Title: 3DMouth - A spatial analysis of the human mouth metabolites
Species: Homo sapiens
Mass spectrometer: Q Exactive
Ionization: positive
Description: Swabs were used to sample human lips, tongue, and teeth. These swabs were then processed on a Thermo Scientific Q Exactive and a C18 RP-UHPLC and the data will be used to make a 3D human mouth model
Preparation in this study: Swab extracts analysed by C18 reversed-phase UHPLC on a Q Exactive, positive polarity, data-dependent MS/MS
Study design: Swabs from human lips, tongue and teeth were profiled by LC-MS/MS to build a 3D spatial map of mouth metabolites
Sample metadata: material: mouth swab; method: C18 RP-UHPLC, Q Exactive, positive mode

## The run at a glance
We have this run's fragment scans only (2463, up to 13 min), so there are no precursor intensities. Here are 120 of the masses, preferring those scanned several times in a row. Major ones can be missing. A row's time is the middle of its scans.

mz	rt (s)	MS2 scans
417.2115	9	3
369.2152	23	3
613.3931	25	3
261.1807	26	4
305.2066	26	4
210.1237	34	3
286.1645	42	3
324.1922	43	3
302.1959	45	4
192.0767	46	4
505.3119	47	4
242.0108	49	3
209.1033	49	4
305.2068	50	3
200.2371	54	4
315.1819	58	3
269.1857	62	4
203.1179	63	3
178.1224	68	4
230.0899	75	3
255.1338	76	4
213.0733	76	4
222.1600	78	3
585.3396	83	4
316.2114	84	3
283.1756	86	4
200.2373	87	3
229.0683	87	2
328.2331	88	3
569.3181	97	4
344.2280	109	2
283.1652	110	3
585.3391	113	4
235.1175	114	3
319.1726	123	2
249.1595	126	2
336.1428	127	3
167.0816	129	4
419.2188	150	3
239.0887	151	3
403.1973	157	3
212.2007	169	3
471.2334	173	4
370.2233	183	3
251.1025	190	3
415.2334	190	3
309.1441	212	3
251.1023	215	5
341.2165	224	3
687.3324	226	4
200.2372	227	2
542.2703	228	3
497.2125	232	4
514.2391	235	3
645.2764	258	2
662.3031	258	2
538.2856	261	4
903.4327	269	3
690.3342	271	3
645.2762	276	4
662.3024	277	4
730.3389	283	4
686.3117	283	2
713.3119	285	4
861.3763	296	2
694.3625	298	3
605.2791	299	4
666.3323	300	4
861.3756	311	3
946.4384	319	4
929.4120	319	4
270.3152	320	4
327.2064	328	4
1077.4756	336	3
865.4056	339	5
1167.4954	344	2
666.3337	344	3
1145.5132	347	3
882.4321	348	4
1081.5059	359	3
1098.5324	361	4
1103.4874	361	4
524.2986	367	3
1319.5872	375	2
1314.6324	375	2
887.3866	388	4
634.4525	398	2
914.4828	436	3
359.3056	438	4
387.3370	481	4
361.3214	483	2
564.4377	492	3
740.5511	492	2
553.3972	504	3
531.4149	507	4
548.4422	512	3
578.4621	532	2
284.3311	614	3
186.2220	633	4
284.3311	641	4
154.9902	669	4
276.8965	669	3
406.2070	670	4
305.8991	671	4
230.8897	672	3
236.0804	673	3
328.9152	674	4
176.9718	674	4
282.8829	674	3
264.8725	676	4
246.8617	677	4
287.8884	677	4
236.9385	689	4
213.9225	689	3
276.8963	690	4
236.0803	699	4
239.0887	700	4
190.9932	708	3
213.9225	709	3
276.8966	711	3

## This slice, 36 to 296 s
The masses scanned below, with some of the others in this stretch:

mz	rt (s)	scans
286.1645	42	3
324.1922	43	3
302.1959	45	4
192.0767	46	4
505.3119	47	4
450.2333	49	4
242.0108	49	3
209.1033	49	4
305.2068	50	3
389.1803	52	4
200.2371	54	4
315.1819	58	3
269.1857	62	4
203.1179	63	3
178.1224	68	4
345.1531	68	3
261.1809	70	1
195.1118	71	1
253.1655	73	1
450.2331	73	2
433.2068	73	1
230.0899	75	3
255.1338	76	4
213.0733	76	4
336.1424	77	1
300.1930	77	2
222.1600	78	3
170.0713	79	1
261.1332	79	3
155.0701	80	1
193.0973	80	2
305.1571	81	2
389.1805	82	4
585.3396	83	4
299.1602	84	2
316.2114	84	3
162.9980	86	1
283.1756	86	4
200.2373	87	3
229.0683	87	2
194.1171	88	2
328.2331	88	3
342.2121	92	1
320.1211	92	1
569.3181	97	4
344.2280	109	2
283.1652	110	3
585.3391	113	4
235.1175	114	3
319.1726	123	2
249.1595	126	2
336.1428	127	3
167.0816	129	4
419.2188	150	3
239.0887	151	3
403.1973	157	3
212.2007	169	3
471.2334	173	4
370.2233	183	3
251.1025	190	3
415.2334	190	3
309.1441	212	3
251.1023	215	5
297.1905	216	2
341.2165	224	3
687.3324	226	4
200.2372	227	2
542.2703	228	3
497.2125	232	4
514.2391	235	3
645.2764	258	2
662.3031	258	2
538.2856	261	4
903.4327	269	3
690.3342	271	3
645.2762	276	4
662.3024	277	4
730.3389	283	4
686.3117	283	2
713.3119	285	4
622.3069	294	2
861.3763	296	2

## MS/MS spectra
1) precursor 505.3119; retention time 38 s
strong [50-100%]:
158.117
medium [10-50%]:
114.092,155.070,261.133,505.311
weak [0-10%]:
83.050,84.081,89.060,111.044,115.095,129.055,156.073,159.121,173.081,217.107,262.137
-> Best ion formula, uncertain: C24H45N2O9+.
Peak formulas, by exact mass: 114.092 C6H12NO+; 158.117 C8H16NO2+; 261.133 C12H21O6+; 505.311 C24H45N2O9+ (precursor)

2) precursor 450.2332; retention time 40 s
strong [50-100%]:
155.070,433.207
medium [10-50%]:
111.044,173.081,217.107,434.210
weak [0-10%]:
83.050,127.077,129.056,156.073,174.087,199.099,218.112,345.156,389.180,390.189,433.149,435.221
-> Likely 1,4,7,14,17,20-hexaoxacyclohexacosane-8,13,21,26-tetrone, O=C1CCCCC(=O)OCCOCCOC(=O)CCCCC(=O)OCCOCCO1 (C20H32O10, [M+NH4]+). Likely class: Carboxylic acids and derivatives.
Structure candidates for C20H32O10 [M+NH4]+, most likely first: 1,4,7,14,17,20-hexaoxacyclohexacosane-8,13,21,26-tetrone, O=C1CCCCC(=O)OCCOCCOC(=O)CCCCC(=O)OCCOCCO1: 0.74; something else: 0.26
Peak formulas, by exact mass: 111.044 C6H7O2+; 217.107 C10H17O5+; 433.207 C20H33O10+ (NH3 lost)

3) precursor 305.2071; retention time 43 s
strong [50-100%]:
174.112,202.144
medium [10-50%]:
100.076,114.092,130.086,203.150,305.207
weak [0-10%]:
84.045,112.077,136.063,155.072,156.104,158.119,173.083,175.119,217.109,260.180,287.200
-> Small ions: 112.077 C6H10NO+. Candidate ion formulas, none certain: C14H29N2O5+ 0.32. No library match.

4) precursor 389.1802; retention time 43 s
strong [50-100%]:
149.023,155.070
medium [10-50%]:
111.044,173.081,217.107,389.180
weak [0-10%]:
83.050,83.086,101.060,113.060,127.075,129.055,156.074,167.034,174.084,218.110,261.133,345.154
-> [M+H]+ of C18H28O9; best candidate, uncertain: 1,4,7,14,17-pentaoxacyclotricosane-8,13,18,23-tetrone, O=C1CCCCC(=O)OCCOC(=O)CCCCC(=O)OCCOCCO1.
Structure candidates for C18H28O9 [M+H]+, most likely first: 1,4,7,14,17-pentaoxacyclotricosane-8,13,18,23-tetrone, O=C1CCCCC(=O)OCCOC(=O)CCCCC(=O)OCCOCCO1: 0.65; something else: 0.35
Peak formulas, by exact mass: 83.050 C5H7O+; 111.044 C6H7O2+; 127.075 C7H11O2+; 129.055 C6H9O3+; 149.023 C8H5O3+; 167.034 C8H7O4+; 217.107 C10H17O5+ (C8H12O4 lost); 345.154 C16H25O8+ (C2H4O lost); 389.180 C18H29O9+ (precursor)

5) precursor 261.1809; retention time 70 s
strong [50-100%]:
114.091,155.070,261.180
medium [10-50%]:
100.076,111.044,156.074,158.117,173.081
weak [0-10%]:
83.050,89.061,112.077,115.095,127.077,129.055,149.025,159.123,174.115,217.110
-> C12H25N2O4+; most likely C12H24N2O4 as [M+H]+. No structure assigned. A better scan would help confirm this.
Structure candidates for C12H24N2O4 [M+H]+, most likely first: [O-][N+]1(CCOCCN2CCOCC2)CCOCC1 (in silico): 0.11; something else: 0.89
Peak formulas, by exact mass: 83.050 C5H7O+ (C7H18N2O3 lost); 89.061 C4H9O2+ (C8H16N2O2 lost); 100.076 C5H10NO+ (C7H15NO3 lost); 111.044 C6H7O2+; 112.077 C6H10NO+ (C6H15NO3 lost); 114.091 C6H12NO+ (C6H13NO3 lost); 127.077 C7H11O2+ (C5H14N2O2 lost); 129.055 C6H9O3+ (C6H16N2O lost); 158.117 C8H16NO2+ (C4H9NO2 lost); 261.180 C12H25N2O4+ (precursor)

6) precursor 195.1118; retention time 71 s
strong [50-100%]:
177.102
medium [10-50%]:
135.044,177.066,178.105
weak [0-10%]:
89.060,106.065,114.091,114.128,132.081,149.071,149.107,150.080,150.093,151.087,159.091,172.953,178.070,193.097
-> Neutral losses: H2O to 177.102. Small ions: 132.081 C9H10N+, 106.065 C7H8N+, 89.060 C4H9O2+. No formula scored well. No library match.

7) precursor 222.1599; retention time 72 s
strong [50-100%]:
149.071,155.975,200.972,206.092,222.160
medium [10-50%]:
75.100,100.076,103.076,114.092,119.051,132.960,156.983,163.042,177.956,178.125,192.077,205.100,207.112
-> C12H20N3O+; most likely C12H19N3O as [M+H]+. No structure assigned. Some main peaks are unassigned, so the spectrum may be mixed.

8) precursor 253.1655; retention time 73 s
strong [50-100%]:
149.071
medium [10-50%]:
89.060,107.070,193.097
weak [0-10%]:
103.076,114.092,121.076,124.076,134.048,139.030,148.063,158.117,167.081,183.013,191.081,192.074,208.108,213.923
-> The ion is C11H25O6+. A better scan would help confirm this. Some main peaks are unassigned, so the spectrum may be mixed.

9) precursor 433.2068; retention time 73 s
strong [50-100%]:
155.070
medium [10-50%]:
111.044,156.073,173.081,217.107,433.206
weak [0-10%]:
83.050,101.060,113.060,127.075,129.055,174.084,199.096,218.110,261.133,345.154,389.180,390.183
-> [M+H]+ of C20H32O10; best candidate, uncertain: 1,4,7,14,17,20-hexaoxacyclohexacosane-8,13,21,26-tetrone, O=C1CCCCC(=O)OCCOCCOC(=O)CCCCC(=O)OCCOCCO1. Likely class: Carboxylic acids and derivatives.
Structure candidates for C20H32O10 [M+H]+, most likely first: 1,4,7,14,17,20-hexaoxacyclohexacosane-8,13,21,26-tetrone, O=C1CCCCC(=O)OCCOCCOC(=O)CCCCC(=O)OCCOCCO1: 0.67; something else: 0.33
Peak formulas, by exact mass: 83.050 C5H7O+; 111.044 C6H7O2+; 127.075 C7H11O2+; 129.055 C6H9O3+; 217.107 C10H17O5+; 389.180 C18H29O9+ (C2H4O lost); 433.206 C20H33O10+ (precursor)

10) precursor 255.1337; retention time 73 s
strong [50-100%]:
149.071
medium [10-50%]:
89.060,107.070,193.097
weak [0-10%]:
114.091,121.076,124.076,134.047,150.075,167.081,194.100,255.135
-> Tentatively Cc1ccc(NC(=O)OCCOCCO)cc1N or a related isomer (C12H18N2O4, [M+H]+). Likely class: Benzene and substituted derivatives.
Structure candidates for C12H18N2O4 [M+H]+, most likely first: Cc1ccc(NC(=O)OCCOCCO)cc1N: 0.39; Cc1ccc(N)cc1NC(=O)OCCOCCO: 0.21; Cc1c(N)cccc1NC(=O)OCCOCCO: 0.15; something else: 0.25
Peak formulas, by exact mass: 89.060 C4H9O2+ (C8H10N2O2 lost); 107.070 C4H11O3+ (C8H8N2O lost); 121.076 C7H9N2+ (C5H10O4 lost); 149.071 C8H9N2O+ (C4H10O3 lost); 193.097 C10H13N2O2+ (C2H6O2 lost); 255.135 C12H19N2O4+ (precursor)

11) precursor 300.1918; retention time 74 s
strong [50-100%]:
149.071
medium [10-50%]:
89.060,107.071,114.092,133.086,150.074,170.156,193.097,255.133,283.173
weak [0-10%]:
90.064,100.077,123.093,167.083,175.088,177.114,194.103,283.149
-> C14H26N3O4+; most likely C14H22N2O4 as [M+NH4]+. No structure assigned.
Peak formulas, by exact mass: 107.071 C4H11O3+ (C10H15N3O lost); 114.092 C6H12NO+ (C8H14N2O3 lost); 149.071 C8H9N2O+

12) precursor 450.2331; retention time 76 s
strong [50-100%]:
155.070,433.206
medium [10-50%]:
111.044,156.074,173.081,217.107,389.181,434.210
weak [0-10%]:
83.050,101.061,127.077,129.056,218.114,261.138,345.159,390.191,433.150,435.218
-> Likely 1,4,7,14,17,20-hexaoxacyclohexacosane-8,13,21,26-tetrone, O=C1CCCCC(=O)OCCOCCOC(=O)CCCCC(=O)OCCOCCO1 (C20H32O10, [M+NH4]+). Likely class: Carboxylic acids and derivatives.
Structure candidates for C20H32O10 [M+NH4]+, most likely first: 1,4,7,14,17,20-hexaoxacyclohexacosane-8,13,21,26-tetrone, O=C1CCCCC(=O)OCCOCCOC(=O)CCCCC(=O)OCCOCCO1: 0.74; something else: 0.26
Peak formulas, by exact mass: 83.050 C5H7O+; 111.044 C6H7O2+; 217.107 C10H17O5+; 389.181 C18H29O9+ (C2H7NO lost); 433.206 C20H33O10+ (NH3 lost)

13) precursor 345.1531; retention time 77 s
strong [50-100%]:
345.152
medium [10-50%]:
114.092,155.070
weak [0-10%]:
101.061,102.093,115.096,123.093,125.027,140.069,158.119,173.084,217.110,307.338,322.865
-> Small ions: 158.119 C8H16NO2+, 123.093 C7H11N2+, 102.093 C5H12NO+, 101.061 C5H9O2+. No formula scored well. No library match.

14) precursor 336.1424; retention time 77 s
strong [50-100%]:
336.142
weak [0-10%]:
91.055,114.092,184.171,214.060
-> C16H19N5NaO2+; most likely C16H19N5O2 as [M+Na]+. No structure assigned. A better scan would help confirm this.
Peak formulas, by exact mass: 91.055 C7H7+; 114.092 C6H12NO+; 214.060 C9H9N3NaO2+ (C7H10N2 lost); 336.142 C16H19N5NaO2+ (precursor)

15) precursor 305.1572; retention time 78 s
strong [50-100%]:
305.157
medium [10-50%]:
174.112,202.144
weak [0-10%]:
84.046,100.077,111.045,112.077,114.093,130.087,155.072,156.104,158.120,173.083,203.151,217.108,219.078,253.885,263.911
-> The ion is C12H26NaO7+. Another ion of the same compound would help confirm this.

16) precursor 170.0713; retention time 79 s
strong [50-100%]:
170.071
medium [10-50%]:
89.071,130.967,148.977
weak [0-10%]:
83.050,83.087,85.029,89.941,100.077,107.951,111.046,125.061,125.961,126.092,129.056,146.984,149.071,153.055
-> Small ions: 129.056 C6H9O3+, 125.061 C7H9O2+, 111.046 C6H7O2+, 100.077 C5H10NO+, 89.071 C3H9N2O+. No formula scored well. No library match.

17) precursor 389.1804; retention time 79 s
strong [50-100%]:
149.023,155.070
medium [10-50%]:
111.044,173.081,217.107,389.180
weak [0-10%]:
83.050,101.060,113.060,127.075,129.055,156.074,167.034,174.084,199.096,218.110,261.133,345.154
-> [M+H]+ of C18H28O9; best candidate, uncertain: 1,4,7,14,17-pentaoxacyclotricosane-8,13,18,23-tetrone, O=C1CCCCC(=O)OCCOC(=O)CCCCC(=O)OCCOCCO1.
Structure candidates for C18H28O9 [M+H]+, most likely first: 1,4,7,14,17-pentaoxacyclotricosane-8,13,18,23-tetrone, O=C1CCCCC(=O)OCCOC(=O)CCCCC(=O)OCCOCCO1: 0.65; something else: 0.35
Peak formulas, by exact mass: 83.050 C5H7O+; 101.060 C5H9O2+; 111.044 C6H7O2+; 127.075 C7H11O2+; 129.055 C6H9O3+; 149.023 C8H5O3+; 167.034 C8H7O4+; 217.107 C10H17O5+ (C8H12O4 lost); 261.133 C12H21O6+ (C6H8O3 lost); 345.154 C16H25O8+ (C2H4O lost); 389.180 C18H29O9+ (precursor)

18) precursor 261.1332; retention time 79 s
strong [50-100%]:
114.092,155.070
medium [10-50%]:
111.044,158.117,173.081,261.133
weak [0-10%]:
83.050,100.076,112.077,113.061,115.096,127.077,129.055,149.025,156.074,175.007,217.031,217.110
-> Probably not a sample metabolite as such: magnesium adduct ion, MgC12H19N3O2+.

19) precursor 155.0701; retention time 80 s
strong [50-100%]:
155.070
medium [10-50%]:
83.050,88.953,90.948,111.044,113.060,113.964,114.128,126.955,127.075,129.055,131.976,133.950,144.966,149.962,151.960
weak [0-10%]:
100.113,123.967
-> Best ion formula, uncertain: C8H11O3+. Possibly formed in the source. Some main peaks are unassigned, so the spectrum may be mixed.

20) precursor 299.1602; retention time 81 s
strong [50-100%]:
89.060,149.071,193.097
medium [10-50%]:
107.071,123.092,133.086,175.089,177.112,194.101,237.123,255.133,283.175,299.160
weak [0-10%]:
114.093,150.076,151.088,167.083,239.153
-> Best ion formula, uncertain: C14H23N2O5+. A better scan would help confirm this.
Peak formulas, by exact mass: 89.060 C4H9O2+; 107.071 C4H11O3+ (C10H12N2O2 lost); 114.093 C6H12NO+ (C8H11NO4 lost); 123.092 C7H11N2+ (C7H12O5 lost); 133.086 C6H13O3+ (C8H10N2O2 lost); 149.071 C8H9N2O+ (C6H14O4 lost); 151.088 C8H11N2O+ (C6H12O4 lost); 177.112 C8H17O4+ (C6H6N2O lost); 193.097 C10H13N2O2+ (C4H10O3 lost); 237.123 C12H17N2O3+ (C2H6O2 lost); 255.133 C12H19N2O4+ (C2H4O lost); 299.160 C14H23N2O5+ (precursor)

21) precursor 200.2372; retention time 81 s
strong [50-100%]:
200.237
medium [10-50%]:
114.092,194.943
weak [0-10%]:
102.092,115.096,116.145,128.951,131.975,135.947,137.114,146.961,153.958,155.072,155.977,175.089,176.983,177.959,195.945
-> Best ion formula, uncertain: C13H30N+. A better scan would help confirm this.

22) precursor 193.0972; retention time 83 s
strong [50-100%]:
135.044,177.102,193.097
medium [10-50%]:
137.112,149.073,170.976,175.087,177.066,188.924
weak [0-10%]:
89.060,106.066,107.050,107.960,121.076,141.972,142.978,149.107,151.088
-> The ion is C10H13N2O2+.

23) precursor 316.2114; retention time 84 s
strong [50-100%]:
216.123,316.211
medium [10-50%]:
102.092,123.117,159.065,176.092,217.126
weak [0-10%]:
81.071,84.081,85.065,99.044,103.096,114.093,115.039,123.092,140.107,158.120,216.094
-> [M+H]+ of C16H29NO5; best candidate, uncertain: COC(=O)CCC(=O)OCCN1C(C)(C)CC(O)CC1(C)C.
Structure candidates for C16H29NO5 [M+H]+, most likely first: COC(=O)CCC(=O)OCCN1C(C)(C)CC(O)CC1(C)C: 0.63; C=C(CC(=O)OC)OOCCN1C(C)(C)CC(O)CC1(C)C: 0.06; COC(=O)CCC(=O)OCCN1C(C)(C)CCC(O)C1(C)C: 0.03; something else: 0.28
Peak formulas, by exact mass: 81.071 C6H9+; 84.081 C5H10N+; 85.065 C5H9O+; 99.044 C5H7O2+; 102.092 C5H12NO+; 114.093 C6H12NO+; 115.039 C5H7O3+; 123.117 C9H15+ (C7H15NO5 lost); 140.107 C8H14NO+ (C8H16O4 lost); 159.065 C7H11O4+ (C9H19NO lost); 176.092 C7H14NO4+ (C9H16O lost); 216.123 C10H18NO4+ (C6H12O lost); 316.211 C16H30NO5+ (precursor)

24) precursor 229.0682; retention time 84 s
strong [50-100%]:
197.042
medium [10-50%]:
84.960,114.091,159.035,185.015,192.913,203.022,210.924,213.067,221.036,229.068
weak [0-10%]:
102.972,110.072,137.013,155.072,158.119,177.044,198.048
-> Best ion formula, uncertain: C8H14NaO6+.

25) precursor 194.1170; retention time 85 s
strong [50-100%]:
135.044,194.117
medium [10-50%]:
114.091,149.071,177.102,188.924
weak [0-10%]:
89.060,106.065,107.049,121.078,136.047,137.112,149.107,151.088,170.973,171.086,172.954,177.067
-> The ion is C11H16NO2+.

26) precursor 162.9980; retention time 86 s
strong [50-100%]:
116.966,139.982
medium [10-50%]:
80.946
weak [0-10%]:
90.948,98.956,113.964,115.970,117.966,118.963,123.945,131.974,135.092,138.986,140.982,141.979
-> Reads as inorganic or metal-containing ion.

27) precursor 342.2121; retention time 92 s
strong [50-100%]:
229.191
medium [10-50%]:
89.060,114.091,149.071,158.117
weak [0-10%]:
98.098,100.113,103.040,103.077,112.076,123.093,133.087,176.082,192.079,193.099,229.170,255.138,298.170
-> Small ions: 123.093 C7H11N2+, 103.077 C5H11O2+, 100.113 C6H14N+, 98.098 C6H12N+, 89.060 C4H9O2+. No formula scored well. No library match.

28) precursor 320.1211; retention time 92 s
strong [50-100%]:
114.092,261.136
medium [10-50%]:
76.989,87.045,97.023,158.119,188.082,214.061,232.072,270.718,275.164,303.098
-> Small ions: 158.119 C8H16NO2+, 87.045 C4H7O2+. No formula scored well. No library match.

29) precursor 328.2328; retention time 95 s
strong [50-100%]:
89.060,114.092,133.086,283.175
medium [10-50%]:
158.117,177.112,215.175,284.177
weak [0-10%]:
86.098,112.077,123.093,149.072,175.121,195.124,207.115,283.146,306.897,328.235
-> Best ion formula, uncertain: C14H34NO7+. A better scan would help confirm this.
Peak formulas, by exact mass: 89.060 C4H9O2+; 133.086 C6H13O3+; 158.117 C8H16NO2+; 177.112 C8H17O4+; 283.175 C12H27O7+ (C2H7N lost); 328.235 C14H34NO7+ (precursor)

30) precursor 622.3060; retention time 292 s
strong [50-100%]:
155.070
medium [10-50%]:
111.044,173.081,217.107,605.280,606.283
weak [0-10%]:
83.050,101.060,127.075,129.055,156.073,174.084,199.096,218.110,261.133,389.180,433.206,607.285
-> C28H48NO14+; most likely C28H44O14 as [M+NH4]+. No structure assigned. Likely class: Carboxylic acids and derivatives.
Peak formulas, by exact mass: 83.050 C5H7O+; 111.044 C6H7O2+; 127.075 C7H11O2+; 129.055 C6H9O3+; 217.107 C10H17O5+; 389.180 C18H29O9+; 605.280 C28H45O14+ (NH3 lost)

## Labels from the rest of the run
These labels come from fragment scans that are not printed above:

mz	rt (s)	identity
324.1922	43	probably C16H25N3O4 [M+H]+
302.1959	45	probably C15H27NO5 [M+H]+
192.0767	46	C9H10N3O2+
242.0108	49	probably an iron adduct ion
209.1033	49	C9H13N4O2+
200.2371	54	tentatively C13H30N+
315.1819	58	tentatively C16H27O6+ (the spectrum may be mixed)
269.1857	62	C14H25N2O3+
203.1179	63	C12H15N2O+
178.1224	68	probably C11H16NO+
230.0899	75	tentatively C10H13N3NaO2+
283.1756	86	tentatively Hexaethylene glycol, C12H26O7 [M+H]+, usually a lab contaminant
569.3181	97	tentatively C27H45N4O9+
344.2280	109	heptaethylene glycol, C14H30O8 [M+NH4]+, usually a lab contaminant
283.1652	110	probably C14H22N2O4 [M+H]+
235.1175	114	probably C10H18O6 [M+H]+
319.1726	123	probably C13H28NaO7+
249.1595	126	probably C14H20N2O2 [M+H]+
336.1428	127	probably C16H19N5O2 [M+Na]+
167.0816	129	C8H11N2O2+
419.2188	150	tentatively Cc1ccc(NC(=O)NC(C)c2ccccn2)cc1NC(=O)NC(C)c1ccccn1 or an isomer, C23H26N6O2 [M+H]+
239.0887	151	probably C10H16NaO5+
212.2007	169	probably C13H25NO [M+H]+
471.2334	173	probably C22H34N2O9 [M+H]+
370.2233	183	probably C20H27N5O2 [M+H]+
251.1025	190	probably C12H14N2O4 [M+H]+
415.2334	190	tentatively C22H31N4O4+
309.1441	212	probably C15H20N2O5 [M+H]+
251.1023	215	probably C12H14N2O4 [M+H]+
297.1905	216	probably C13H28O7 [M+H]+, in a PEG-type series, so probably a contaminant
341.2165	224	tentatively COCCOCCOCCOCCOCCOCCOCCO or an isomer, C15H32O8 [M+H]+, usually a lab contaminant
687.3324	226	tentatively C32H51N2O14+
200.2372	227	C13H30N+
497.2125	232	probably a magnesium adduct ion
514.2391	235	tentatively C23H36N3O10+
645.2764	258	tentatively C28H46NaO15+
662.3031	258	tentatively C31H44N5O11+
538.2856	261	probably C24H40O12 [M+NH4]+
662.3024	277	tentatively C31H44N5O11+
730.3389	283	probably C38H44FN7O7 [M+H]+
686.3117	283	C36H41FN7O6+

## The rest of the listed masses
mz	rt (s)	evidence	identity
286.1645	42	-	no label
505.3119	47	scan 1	tentatively C24H45N2O9+
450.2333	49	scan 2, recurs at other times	likely 1,4,7,14,17,20-hexaoxacyclohexacosane-8,13,21,26-tetrone, C20H32O10 [M+NH4]+, usually a lab contaminant (perhaps background, or a peak's tail)
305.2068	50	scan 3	no label
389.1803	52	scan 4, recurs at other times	tentatively 1,4,7,14,17-pentaoxacyclotricosane-8,13,18,23-tetrone, C18H28O9 [M+H]+, usually a lab contaminant (perhaps background, or a peak's tail)
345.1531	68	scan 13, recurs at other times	no label (perhaps background, or a peak's tail)
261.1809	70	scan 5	probably C12H24N2O4 [M+H]+
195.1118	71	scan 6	no label
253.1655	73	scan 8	probably C11H25O6+ (the spectrum may be mixed)
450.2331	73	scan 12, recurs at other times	likely 1,4,7,14,17,20-hexaoxacyclohexacosane-8,13,21,26-tetrone, C20H32O10 [M+NH4]+, usually a lab contaminant (perhaps background, or a peak's tail)
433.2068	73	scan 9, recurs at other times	tentatively 1,4,7,14,17,20-hexaoxacyclohexacosane-8,13,21,26-tetrone, C20H32O10 [M+H]+, usually a lab contaminant (perhaps background, or a peak's tail)
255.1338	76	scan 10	tentatively Cc1ccc(NC(=O)OCCOCCO)cc1N or an isomer, C12H18N2O4 [M+H]+
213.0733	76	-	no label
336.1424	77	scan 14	probably C16H19N5O2 [M+Na]+
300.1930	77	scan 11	probably C14H22N2O4 [M+NH4]+
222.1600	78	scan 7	probably C12H19N3O [M+H]+ (the spectrum may be mixed)
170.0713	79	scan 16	no label
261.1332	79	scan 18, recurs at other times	probably a magnesium adduct ion (perhaps background, or a peak's tail)
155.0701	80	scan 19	tentatively C8H11O3+ (the spectrum may be mixed)
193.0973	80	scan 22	probably C10H13N2O2+
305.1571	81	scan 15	probably C12H26NaO7+
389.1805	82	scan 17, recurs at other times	tentatively 1,4,7,14,17-pentaoxacyclotricosane-8,13,18,23-tetrone, C18H28O9 [M+H]+, usually a lab contaminant (perhaps background, or a peak's tail)
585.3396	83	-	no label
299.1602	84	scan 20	tentatively C14H23N2O5+
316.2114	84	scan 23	tentatively COC(=O)CCC(=O)OCCN1C(C)(C)CC(O)CC1(C)C, C16H29NO5 [M+H]+, usually a lab contaminant
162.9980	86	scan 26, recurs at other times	probably an inorganic or metal-containing ion (perhaps background, or a peak's tail)
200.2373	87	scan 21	tentatively C13H30N+
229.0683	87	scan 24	tentatively C8H14NaO6+
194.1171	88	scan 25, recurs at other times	probably C11H16NO2+ (perhaps background, or a peak's tail)
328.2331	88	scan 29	tentatively C14H34NO7+
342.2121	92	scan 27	no label
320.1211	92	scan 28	no label
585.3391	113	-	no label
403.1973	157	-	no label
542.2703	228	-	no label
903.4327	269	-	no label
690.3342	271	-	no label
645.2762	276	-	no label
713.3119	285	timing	probably [M+H-NH3]+ of the molecule that gives 730.3389 (C38H44FN7O7)
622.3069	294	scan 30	probably C28H44O14 [M+NH4]+
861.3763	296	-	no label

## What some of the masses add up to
- At 283 s, 2 masses probably come from one molecule, C38H44FN7O7: 730.3389 [M+H]+ and 713.3119 [M+H-NH3]+.